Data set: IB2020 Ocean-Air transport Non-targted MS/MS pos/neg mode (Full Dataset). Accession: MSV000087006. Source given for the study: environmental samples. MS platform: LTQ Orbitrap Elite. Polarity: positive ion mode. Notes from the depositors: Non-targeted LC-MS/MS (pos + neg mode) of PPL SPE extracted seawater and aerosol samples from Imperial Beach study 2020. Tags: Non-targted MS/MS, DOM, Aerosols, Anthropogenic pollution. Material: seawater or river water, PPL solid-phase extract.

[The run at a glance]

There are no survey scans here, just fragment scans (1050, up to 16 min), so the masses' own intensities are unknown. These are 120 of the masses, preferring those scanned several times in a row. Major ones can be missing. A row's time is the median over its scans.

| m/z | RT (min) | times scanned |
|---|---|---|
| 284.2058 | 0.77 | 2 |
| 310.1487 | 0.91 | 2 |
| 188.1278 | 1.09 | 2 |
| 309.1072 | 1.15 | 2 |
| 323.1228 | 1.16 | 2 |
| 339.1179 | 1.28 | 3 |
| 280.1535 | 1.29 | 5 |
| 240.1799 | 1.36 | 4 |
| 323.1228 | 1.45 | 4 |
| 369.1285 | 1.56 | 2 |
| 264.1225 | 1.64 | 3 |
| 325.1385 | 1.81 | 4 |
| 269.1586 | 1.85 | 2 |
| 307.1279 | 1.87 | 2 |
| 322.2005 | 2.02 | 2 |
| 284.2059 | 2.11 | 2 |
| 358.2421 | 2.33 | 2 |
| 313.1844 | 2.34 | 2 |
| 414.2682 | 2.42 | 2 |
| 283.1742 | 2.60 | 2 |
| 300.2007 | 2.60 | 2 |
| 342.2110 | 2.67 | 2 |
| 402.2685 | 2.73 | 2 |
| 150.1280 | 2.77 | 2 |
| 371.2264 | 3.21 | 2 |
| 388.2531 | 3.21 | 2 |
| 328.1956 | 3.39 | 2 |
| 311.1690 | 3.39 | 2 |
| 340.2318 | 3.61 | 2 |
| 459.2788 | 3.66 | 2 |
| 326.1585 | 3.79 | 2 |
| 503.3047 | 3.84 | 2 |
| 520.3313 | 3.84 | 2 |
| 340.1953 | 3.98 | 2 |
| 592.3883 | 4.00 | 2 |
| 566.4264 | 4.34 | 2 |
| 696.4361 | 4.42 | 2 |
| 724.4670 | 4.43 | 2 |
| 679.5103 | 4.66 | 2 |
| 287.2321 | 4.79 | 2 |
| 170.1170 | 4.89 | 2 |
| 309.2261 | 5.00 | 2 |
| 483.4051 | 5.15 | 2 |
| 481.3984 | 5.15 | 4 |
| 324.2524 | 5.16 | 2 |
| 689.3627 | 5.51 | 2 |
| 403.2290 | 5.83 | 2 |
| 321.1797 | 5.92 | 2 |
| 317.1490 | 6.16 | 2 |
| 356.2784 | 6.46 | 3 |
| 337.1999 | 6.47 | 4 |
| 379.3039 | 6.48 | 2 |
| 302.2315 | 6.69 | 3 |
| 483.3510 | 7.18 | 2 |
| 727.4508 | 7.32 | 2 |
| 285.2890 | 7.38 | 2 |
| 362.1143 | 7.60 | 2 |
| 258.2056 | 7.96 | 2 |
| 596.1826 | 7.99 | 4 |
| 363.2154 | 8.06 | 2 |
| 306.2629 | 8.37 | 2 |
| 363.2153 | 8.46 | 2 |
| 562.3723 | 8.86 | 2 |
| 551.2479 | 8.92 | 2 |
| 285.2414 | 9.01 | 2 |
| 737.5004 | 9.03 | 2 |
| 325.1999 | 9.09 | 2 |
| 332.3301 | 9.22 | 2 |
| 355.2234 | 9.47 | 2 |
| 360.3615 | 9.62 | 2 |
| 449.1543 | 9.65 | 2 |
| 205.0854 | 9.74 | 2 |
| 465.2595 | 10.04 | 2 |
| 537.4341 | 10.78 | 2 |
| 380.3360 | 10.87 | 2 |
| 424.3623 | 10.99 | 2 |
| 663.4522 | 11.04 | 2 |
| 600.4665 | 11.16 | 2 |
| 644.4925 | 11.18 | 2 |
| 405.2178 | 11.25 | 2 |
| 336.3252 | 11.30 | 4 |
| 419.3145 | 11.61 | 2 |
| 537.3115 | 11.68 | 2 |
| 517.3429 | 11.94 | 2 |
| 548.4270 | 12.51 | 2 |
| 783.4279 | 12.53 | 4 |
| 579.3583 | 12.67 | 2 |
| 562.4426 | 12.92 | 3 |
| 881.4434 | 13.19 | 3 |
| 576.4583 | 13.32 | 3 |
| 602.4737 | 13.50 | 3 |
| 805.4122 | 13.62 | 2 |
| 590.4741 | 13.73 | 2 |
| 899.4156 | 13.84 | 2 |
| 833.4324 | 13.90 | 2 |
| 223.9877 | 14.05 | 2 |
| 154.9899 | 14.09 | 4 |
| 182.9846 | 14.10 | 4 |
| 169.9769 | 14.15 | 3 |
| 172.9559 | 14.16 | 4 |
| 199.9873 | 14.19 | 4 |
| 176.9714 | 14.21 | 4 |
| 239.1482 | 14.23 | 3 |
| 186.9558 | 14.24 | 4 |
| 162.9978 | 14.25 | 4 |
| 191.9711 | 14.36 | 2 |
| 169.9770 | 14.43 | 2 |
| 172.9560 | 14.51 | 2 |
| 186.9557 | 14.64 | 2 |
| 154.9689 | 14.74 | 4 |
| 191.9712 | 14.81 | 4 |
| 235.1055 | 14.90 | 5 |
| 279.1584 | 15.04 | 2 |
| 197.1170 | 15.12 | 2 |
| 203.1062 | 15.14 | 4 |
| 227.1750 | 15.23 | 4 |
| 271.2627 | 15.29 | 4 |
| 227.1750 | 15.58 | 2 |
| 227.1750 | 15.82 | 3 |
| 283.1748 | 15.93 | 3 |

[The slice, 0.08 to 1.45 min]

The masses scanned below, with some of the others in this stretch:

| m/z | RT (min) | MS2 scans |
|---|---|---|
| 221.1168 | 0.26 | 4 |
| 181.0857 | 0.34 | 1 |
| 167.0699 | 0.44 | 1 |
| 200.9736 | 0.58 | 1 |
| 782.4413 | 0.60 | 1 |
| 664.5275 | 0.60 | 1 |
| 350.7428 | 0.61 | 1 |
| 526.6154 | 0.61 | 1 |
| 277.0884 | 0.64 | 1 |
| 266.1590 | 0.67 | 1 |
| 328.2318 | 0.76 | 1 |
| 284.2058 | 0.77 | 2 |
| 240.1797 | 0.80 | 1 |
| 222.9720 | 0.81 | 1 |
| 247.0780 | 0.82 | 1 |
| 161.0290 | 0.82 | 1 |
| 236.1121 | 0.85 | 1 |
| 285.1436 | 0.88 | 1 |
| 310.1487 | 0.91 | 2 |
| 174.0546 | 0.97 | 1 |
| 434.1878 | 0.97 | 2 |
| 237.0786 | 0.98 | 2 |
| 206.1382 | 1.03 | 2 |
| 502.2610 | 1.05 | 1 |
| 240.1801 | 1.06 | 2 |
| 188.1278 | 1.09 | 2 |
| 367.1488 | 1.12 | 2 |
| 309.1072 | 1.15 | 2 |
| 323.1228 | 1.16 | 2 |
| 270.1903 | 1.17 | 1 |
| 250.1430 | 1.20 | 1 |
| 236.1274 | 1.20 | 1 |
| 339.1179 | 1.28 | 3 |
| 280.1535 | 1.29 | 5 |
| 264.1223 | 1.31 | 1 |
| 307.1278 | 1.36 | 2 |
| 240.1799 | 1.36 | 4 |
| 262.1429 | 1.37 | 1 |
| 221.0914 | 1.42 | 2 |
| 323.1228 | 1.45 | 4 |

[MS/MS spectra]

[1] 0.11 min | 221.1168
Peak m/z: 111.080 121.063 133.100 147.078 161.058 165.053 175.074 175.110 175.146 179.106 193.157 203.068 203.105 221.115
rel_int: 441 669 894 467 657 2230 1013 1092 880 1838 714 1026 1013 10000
Likely formula C13H16O3 ([M+H]+, ion C13H17O3+). A better scan would help confirm this.
Fragment ions: 111.080 C7H11O+; 121.063 C8H9O+; 133.100 C10H13+; 161.058 C10H9O2+; 165.053 C9H9O3+; 175.074 C11H11O2+; 175.110 C12H15O+; 179.106 C11H15O2+; 203.105 C13H15O2+; 221.115 C13H17O3+ precursor

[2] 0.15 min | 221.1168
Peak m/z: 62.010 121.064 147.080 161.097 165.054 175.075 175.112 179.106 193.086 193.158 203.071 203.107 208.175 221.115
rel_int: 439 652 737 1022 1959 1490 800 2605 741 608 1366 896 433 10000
Likely formula C13H16O3 ([M+H]+, ion C13H17O3+). A better scan would help confirm this.
Fragment ions: 121.064 C8H9O+; 147.080 C10H11O+; 165.054 C9H9O3+; 175.075 C11H11O2+; 179.106 C11H15O2+; 221.115 C13H17O3+ precursor

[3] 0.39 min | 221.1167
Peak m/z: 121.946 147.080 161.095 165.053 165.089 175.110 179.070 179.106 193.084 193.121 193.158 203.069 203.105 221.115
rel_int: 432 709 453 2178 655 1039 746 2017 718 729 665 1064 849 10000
Likely formula C13H16O3 ([M+H]+, ion C13H17O3+).
Fragment ions: 147.080 C10H11O+; 161.095 C11H13O+; 165.053 C9H9O3+; 165.089 C10H13O2+; 175.110 C12H15O+; 179.070 C10H11O3+; 179.106 C11H15O2+; 193.084 C11H13O3+; 193.121 C12H17O2+; 203.105 C13H15O2+; 221.115 C13H17O3+ precursor

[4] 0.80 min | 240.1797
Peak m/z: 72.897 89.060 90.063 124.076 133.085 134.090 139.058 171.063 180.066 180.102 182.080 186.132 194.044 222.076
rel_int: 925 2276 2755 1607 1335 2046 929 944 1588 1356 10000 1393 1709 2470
Ion formula C10H26NO5+; adduct and structure open. A better scan would help confirm this.

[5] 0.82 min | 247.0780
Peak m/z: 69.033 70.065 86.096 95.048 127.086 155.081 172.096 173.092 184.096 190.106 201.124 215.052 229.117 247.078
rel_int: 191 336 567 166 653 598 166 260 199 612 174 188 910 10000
Neutral losses: CH4O to 215.052. Fragments with one fitting formula: 155.081 C7H11N2O2+, 127.086 C6H11N2O+, 95.048 C6H7O+, 70.065 C4H8N+, 69.033 C4H5O+. Possible markers: 70.065 (proline immonium).

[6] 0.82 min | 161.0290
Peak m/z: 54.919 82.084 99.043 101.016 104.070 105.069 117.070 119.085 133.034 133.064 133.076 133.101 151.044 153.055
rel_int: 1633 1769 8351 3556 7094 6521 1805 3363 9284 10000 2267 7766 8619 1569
Probably not a sample metabolite as such: magnesium adduct ion, MgC4H9O5+. A better scan would help confirm this.

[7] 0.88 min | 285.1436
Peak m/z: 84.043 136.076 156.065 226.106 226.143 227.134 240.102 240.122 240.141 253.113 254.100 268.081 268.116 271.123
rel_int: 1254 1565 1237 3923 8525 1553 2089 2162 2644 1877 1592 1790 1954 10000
Ion formula C13H21N2O5+; adduct and structure open. A better scan would help confirm this. Some main peaks are unassigned, so the spectrum may be mixed.

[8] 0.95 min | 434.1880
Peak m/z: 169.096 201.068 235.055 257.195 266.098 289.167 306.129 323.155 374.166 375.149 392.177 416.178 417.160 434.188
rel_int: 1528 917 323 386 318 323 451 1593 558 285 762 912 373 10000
Likely formula C17H31N5O4S2 ([M+H]+, ion C17H32N5O4S2+). A better scan would help confirm this.
Fragment ions: 169.096 C8H13N2O2+; 257.195 C12H25N4O2+; 266.098 C9H20N3O2S2+; 289.167 C12H25N4O2S+; 306.129 C12H24N3O2S2+; 323.155 C12H27N4O2S2+; 374.166 C15H28N5O2S2+; 375.149 C15H27N4O3S2+; 392.177 C15H30N5O3S2+; 417.160 C17H29N4O4S2+; 434.188 C17H32N5O4S2+ precursor

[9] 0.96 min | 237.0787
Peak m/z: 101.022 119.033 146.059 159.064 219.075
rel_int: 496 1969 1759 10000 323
Fragments with one fitting formula: 159.064 C7H11O4+, 119.033 C4H7O4+. Tentative formulas, best first: C9H17O5S+, score 0.48.

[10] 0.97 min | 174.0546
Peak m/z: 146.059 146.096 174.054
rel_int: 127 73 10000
Likely formula C10H7NO2 ([M+H]+, ion C10H8NO2+). A better scan would help confirm this.
Fragment ions: 146.059 C9H8NO+; 174.054 C10H8NO2+ precursor
Possible structures for C10H7NO2 [M+H]+ (probability): 0.08 8-hydroxyisoquinoline-5-carbaldehyde, O=Cc1ccc(O)c2cnccc12; 0.04 N-Phenylmaleimide, O=C1C=CC(=O)N1c1ccccc1; 0.03 2-quinolinecarboxylic acid, O=C(O)c1ccc2ccccc2n1; 0.85 not listed

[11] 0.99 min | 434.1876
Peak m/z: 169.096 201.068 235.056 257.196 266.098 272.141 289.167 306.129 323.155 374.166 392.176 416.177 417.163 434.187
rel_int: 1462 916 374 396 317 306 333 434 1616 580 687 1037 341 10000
Likely formula C17H31N5O4S2 ([M+H]+, ion C17H32N5O4S2+). A better scan would help confirm this.
Fragment ions: 169.096 C8H13N2O2+; 257.196 C12H25N4O2+; 266.098 C9H20N3O2S2+; 272.141 C12H22N3O2S+; 289.167 C12H25N4O2S+; 306.129 C12H24N3O2S2+; 323.155 C12H27N4O2S2+; 374.166 C15H28N5O2S2+; 392.176 C15H30N5O3S2+; 434.187 C17H32N5O4S2+ precursor

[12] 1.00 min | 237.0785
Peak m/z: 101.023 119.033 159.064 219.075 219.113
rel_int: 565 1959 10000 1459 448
Fragments with one fitting formula: 159.064 C7H11O4+, 119.033 C4H7O4+, 101.023 C4H5O3+. Tentative formulas, best first: C9H17O5S+, score 0.49.

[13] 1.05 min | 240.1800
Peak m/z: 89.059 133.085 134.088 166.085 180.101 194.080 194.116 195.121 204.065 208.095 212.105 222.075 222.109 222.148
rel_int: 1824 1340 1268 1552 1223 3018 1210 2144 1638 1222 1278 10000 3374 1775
Tentative composition C10H26NO5+.

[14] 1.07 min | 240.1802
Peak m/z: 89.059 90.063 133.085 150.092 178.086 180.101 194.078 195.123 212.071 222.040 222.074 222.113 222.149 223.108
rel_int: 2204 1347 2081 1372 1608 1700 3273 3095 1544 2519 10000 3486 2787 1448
Ion formula C10H26NO5+; adduct and structure open. A better scan would help confirm this.

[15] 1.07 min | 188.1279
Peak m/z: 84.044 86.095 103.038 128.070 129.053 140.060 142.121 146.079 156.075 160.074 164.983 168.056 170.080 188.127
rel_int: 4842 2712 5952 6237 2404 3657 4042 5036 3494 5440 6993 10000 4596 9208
Tentative composition C9H18NO3+.

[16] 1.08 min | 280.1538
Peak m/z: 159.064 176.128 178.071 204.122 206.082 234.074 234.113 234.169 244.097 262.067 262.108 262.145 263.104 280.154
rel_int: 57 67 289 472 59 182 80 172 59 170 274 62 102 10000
Tentative composition C15H22NO4+.

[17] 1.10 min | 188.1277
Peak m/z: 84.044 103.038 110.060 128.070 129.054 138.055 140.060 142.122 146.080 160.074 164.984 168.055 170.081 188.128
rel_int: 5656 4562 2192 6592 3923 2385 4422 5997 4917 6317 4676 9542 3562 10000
Tentative composition C9H18NO3+.
Fragment ions: 84.044 C4H6NO+; 103.038 C4H7O3+; 110.060 C6H8NO+; 128.070 C6H10NO2+; 129.054 C6H9O3+; 142.122 C8H16NO+; 146.080 C6H12NO3+; 188.128 C9H18NO3+ precursor

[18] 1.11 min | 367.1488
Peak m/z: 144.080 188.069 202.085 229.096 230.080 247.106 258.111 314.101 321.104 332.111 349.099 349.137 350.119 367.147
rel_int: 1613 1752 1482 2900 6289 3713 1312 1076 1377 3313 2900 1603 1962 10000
[M+H]+ of C17H22N2O7; best candidate, uncertain: Tryptophan 2-C-mannoside, NC(Cc1c(C2OC(CO)C(O)C(O)C2O)[nH]c2ccccc12)C(=O)O.
Fragment ions: 144.080 C10H10N+; 188.069 C11H10NO2+; 202.085 C12H12NO2+; 229.096 C13H13N2O2+; 230.080 C13H12NO3+; 247.106 C13H15N2O3+; 258.111 C15H16NO3+; 314.101 C17H16NO5+; 332.111 C17H18NO6+; 349.137 C17H21N2O6+; 367.147 C17H23N2O7+ precursor
Possible structures for C17H22N2O7 [M+H]+ (probability): 0.60 Tryptophan 2-C-mannoside, NC(Cc1c(C2OC(CO)C(O)C(O)C2O)[nH]c2ccccc12)C(=O)O; 0.10 O=C(O)C1Cc2c([nH]c3ccccc23)C(C(O)C(O)C(O)C(O)CO)N1; 0.06 1-beta-D-Glucopyranosyl-L-tryptophan, NC(Cc1cn(C2OC(CO)C(O)C(O)C2O)c2ccccc12)C(=O)O; 0.24 not listed

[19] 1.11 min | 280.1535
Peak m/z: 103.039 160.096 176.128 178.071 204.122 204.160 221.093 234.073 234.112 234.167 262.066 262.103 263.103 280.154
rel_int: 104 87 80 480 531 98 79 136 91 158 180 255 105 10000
Tentative composition C15H22NO4+.

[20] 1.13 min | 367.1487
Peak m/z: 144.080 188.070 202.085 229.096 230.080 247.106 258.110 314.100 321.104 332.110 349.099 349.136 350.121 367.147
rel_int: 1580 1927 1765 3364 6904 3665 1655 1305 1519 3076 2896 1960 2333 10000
[M+H]+ of C17H22N2O7; best candidate, uncertain: Tryptophan 2-C-mannoside, NC(Cc1c(C2OC(CO)C(O)C(O)C2O)[nH]c2ccccc12)C(=O)O.
Fragment ions: 144.080 C10H10N+; 188.070 C11H10NO2+; 202.085 C12H12NO2+; 229.096 C13H13N2O2+; 230.080 C13H12NO3+; 247.106 C13H15N2O3+; 258.110 C15H16NO3+; 314.100 C17H16NO5+; 332.110 C17H18NO6+; 349.136 C17H21N2O6+; 350.121 C17H20NO7+; 367.147 C17H23N2O7+ precursor
Possible structures for C17H22N2O7 [M+H]+ (probability): 0.60 Tryptophan 2-C-mannoside, NC(Cc1c(C2OC(CO)C(O)C(O)C2O)[nH]c2ccccc12)C(=O)O; 0.10 O=C(O)C1Cc2c([nH]c3ccccc23)C(C(O)C(O)C(O)C(O)CO)N1; 0.06 1-beta-D-Glucopyranosyl-L-tryptophan, NC(Cc1cn(C2OC(CO)C(O)C(O)C2O)c2ccccc12)C(=O)O; 0.24 not listed

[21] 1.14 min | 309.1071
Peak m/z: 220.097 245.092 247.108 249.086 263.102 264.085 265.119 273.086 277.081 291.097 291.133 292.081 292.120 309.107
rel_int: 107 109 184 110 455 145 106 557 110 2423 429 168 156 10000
Ion formula C14H17N2O6+; adduct and structure open.

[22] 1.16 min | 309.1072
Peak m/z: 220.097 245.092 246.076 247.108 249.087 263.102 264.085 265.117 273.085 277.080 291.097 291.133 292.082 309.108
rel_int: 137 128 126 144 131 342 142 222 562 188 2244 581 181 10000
Ion formula C14H17N2O6+; adduct and structure open. A better scan would help confirm this.

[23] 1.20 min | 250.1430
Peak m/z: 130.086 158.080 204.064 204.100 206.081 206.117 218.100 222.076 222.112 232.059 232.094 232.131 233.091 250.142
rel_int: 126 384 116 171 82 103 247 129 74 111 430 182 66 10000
Ion formula C14H20NO3+; adduct and structure open. Another ion of the same compound would help confirm this.

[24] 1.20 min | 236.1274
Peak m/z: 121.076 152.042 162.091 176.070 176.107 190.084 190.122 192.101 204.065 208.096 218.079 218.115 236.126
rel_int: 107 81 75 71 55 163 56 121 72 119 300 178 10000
Tentative composition C13H18NO3+.

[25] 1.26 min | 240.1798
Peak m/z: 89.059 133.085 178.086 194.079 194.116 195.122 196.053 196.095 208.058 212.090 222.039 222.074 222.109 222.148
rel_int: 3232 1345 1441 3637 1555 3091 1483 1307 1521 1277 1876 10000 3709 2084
Ion formula C10H26NO5+; adduct and structure open. A better scan would help confirm this.

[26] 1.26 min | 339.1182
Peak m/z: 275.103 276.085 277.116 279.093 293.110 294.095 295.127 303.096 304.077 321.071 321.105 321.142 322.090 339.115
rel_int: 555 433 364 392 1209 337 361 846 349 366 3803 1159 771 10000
Likely formula C15H18N2O7 ([M+H]+, ion C15H19N2O7+).

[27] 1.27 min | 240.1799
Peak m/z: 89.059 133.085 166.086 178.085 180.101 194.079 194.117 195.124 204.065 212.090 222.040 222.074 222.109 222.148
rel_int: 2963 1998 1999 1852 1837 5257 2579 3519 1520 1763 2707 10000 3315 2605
Tentative composition C10H26NO5+.

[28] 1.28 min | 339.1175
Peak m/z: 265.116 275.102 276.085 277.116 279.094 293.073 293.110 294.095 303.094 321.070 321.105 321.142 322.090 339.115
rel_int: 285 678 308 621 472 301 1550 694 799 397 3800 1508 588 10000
Likely formula C15H18N2O7 ([M+H]+, ion C15H19N2O7+).
Fragment ions: 265.116 C13H17N2O4+; 276.085 C14H14NO5+; 277.116 C14H17N2O4+; 294.095 C14H16NO6+; 321.105 C15H17N2O6+; 322.090 C15H16NO7+; 339.115 C15H19N2O7+ precursor

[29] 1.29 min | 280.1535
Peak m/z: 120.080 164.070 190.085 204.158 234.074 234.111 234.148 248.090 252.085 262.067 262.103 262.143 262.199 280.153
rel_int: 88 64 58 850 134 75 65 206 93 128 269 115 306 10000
Tentative composition C15H22NO4+. Another ion of the same compound would help confirm this.

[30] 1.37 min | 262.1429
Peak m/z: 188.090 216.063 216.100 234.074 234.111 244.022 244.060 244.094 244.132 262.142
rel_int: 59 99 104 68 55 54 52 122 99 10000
Ion formula C15H20NO3+; adduct and structure open. A better scan would help confirm this.

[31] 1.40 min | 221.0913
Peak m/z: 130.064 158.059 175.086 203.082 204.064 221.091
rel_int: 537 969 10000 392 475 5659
[M+H]+ of C11H12N2O3; best candidate, uncertain: Oxindolylalanine, NC(CC1C(=O)Nc2ccccc21)C(=O)O. Likely class: Indoles and derivatives.
Fragment ions: 130.064 C9H8N+; 158.059 C10H8NO+; 175.086 C10H11N2O+; 204.064 C11H10NO3+; 221.091 C11H13N2O3+ precursor
Possible structures for C11H12N2O3 [M+H]+ (probability): 0.63 Oxindolylalanine, NC(CC1C(=O)Nc2ccccc21)C(=O)O; 0.04 O=C(O)C1CC2c3ccccc3NOC2N1; 0.04 2-(3-amino-2-oxo-3,4-dihydro-1H-quinolin-4-yl)acetic acid, NC1C(=O)Nc2ccccc2C1CC(=O)O; 0.03 O=C(O)C1CC2(O)c3ccccc3NC2N1; 0.26 not listed

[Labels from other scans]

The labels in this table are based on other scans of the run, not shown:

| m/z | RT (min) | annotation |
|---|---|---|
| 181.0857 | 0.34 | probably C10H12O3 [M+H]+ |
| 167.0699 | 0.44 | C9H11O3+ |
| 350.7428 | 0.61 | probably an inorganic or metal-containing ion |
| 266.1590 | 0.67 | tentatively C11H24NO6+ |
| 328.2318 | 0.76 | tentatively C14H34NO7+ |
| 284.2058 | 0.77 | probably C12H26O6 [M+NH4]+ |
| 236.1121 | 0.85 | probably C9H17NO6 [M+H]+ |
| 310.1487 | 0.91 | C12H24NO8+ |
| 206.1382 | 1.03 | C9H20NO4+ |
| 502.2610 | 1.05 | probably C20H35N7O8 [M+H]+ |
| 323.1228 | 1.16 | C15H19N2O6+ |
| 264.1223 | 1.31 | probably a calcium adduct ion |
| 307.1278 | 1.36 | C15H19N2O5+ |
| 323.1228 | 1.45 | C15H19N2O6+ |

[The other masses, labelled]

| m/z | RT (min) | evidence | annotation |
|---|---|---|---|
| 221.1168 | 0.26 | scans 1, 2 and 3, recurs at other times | probably C13H16O3 [M+H]+ (perhaps background, or a peak's tail) |
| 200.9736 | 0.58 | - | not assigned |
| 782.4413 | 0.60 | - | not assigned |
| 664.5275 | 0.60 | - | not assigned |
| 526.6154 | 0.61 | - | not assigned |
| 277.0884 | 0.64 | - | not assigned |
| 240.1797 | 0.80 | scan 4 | probably C10H26NO5+ |
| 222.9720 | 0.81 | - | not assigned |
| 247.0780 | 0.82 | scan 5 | not assigned |
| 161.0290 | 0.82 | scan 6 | probably a magnesium adduct ion |
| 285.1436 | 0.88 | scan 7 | probably C13H21N2O5+ (the spectrum may be mixed) |
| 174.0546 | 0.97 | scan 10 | probably C10H7NO2 [M+H]+ |
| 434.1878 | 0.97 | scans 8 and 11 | probably C17H31N5O4S2 [M+H]+ |
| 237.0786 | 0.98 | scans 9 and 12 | not assigned |
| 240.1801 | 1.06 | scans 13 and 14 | tentatively C10H26NO5+ |
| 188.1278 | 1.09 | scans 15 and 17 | tentatively C9H18NO3+ |
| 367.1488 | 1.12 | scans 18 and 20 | tentatively Tryptophan 2-C-mannoside, C17H22N2O7 [M+H]+ |
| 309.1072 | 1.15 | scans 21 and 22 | probably C14H17N2O6+ |
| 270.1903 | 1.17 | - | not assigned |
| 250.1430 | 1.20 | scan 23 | probably C14H20NO3+ |
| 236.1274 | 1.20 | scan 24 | tentatively C13H18NO3+ |
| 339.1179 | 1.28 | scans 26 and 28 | probably C15H18N2O7 [M+H]+ |
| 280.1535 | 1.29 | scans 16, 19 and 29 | tentatively C15H22NO4+ |
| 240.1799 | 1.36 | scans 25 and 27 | probably C10H26NO5+, in a PEG-type series, so probably a contaminant |
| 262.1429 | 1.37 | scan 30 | probably C15H20NO3+ |
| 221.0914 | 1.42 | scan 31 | tentatively Oxindolylalanine, C11H12N2O3 [M+H]+ |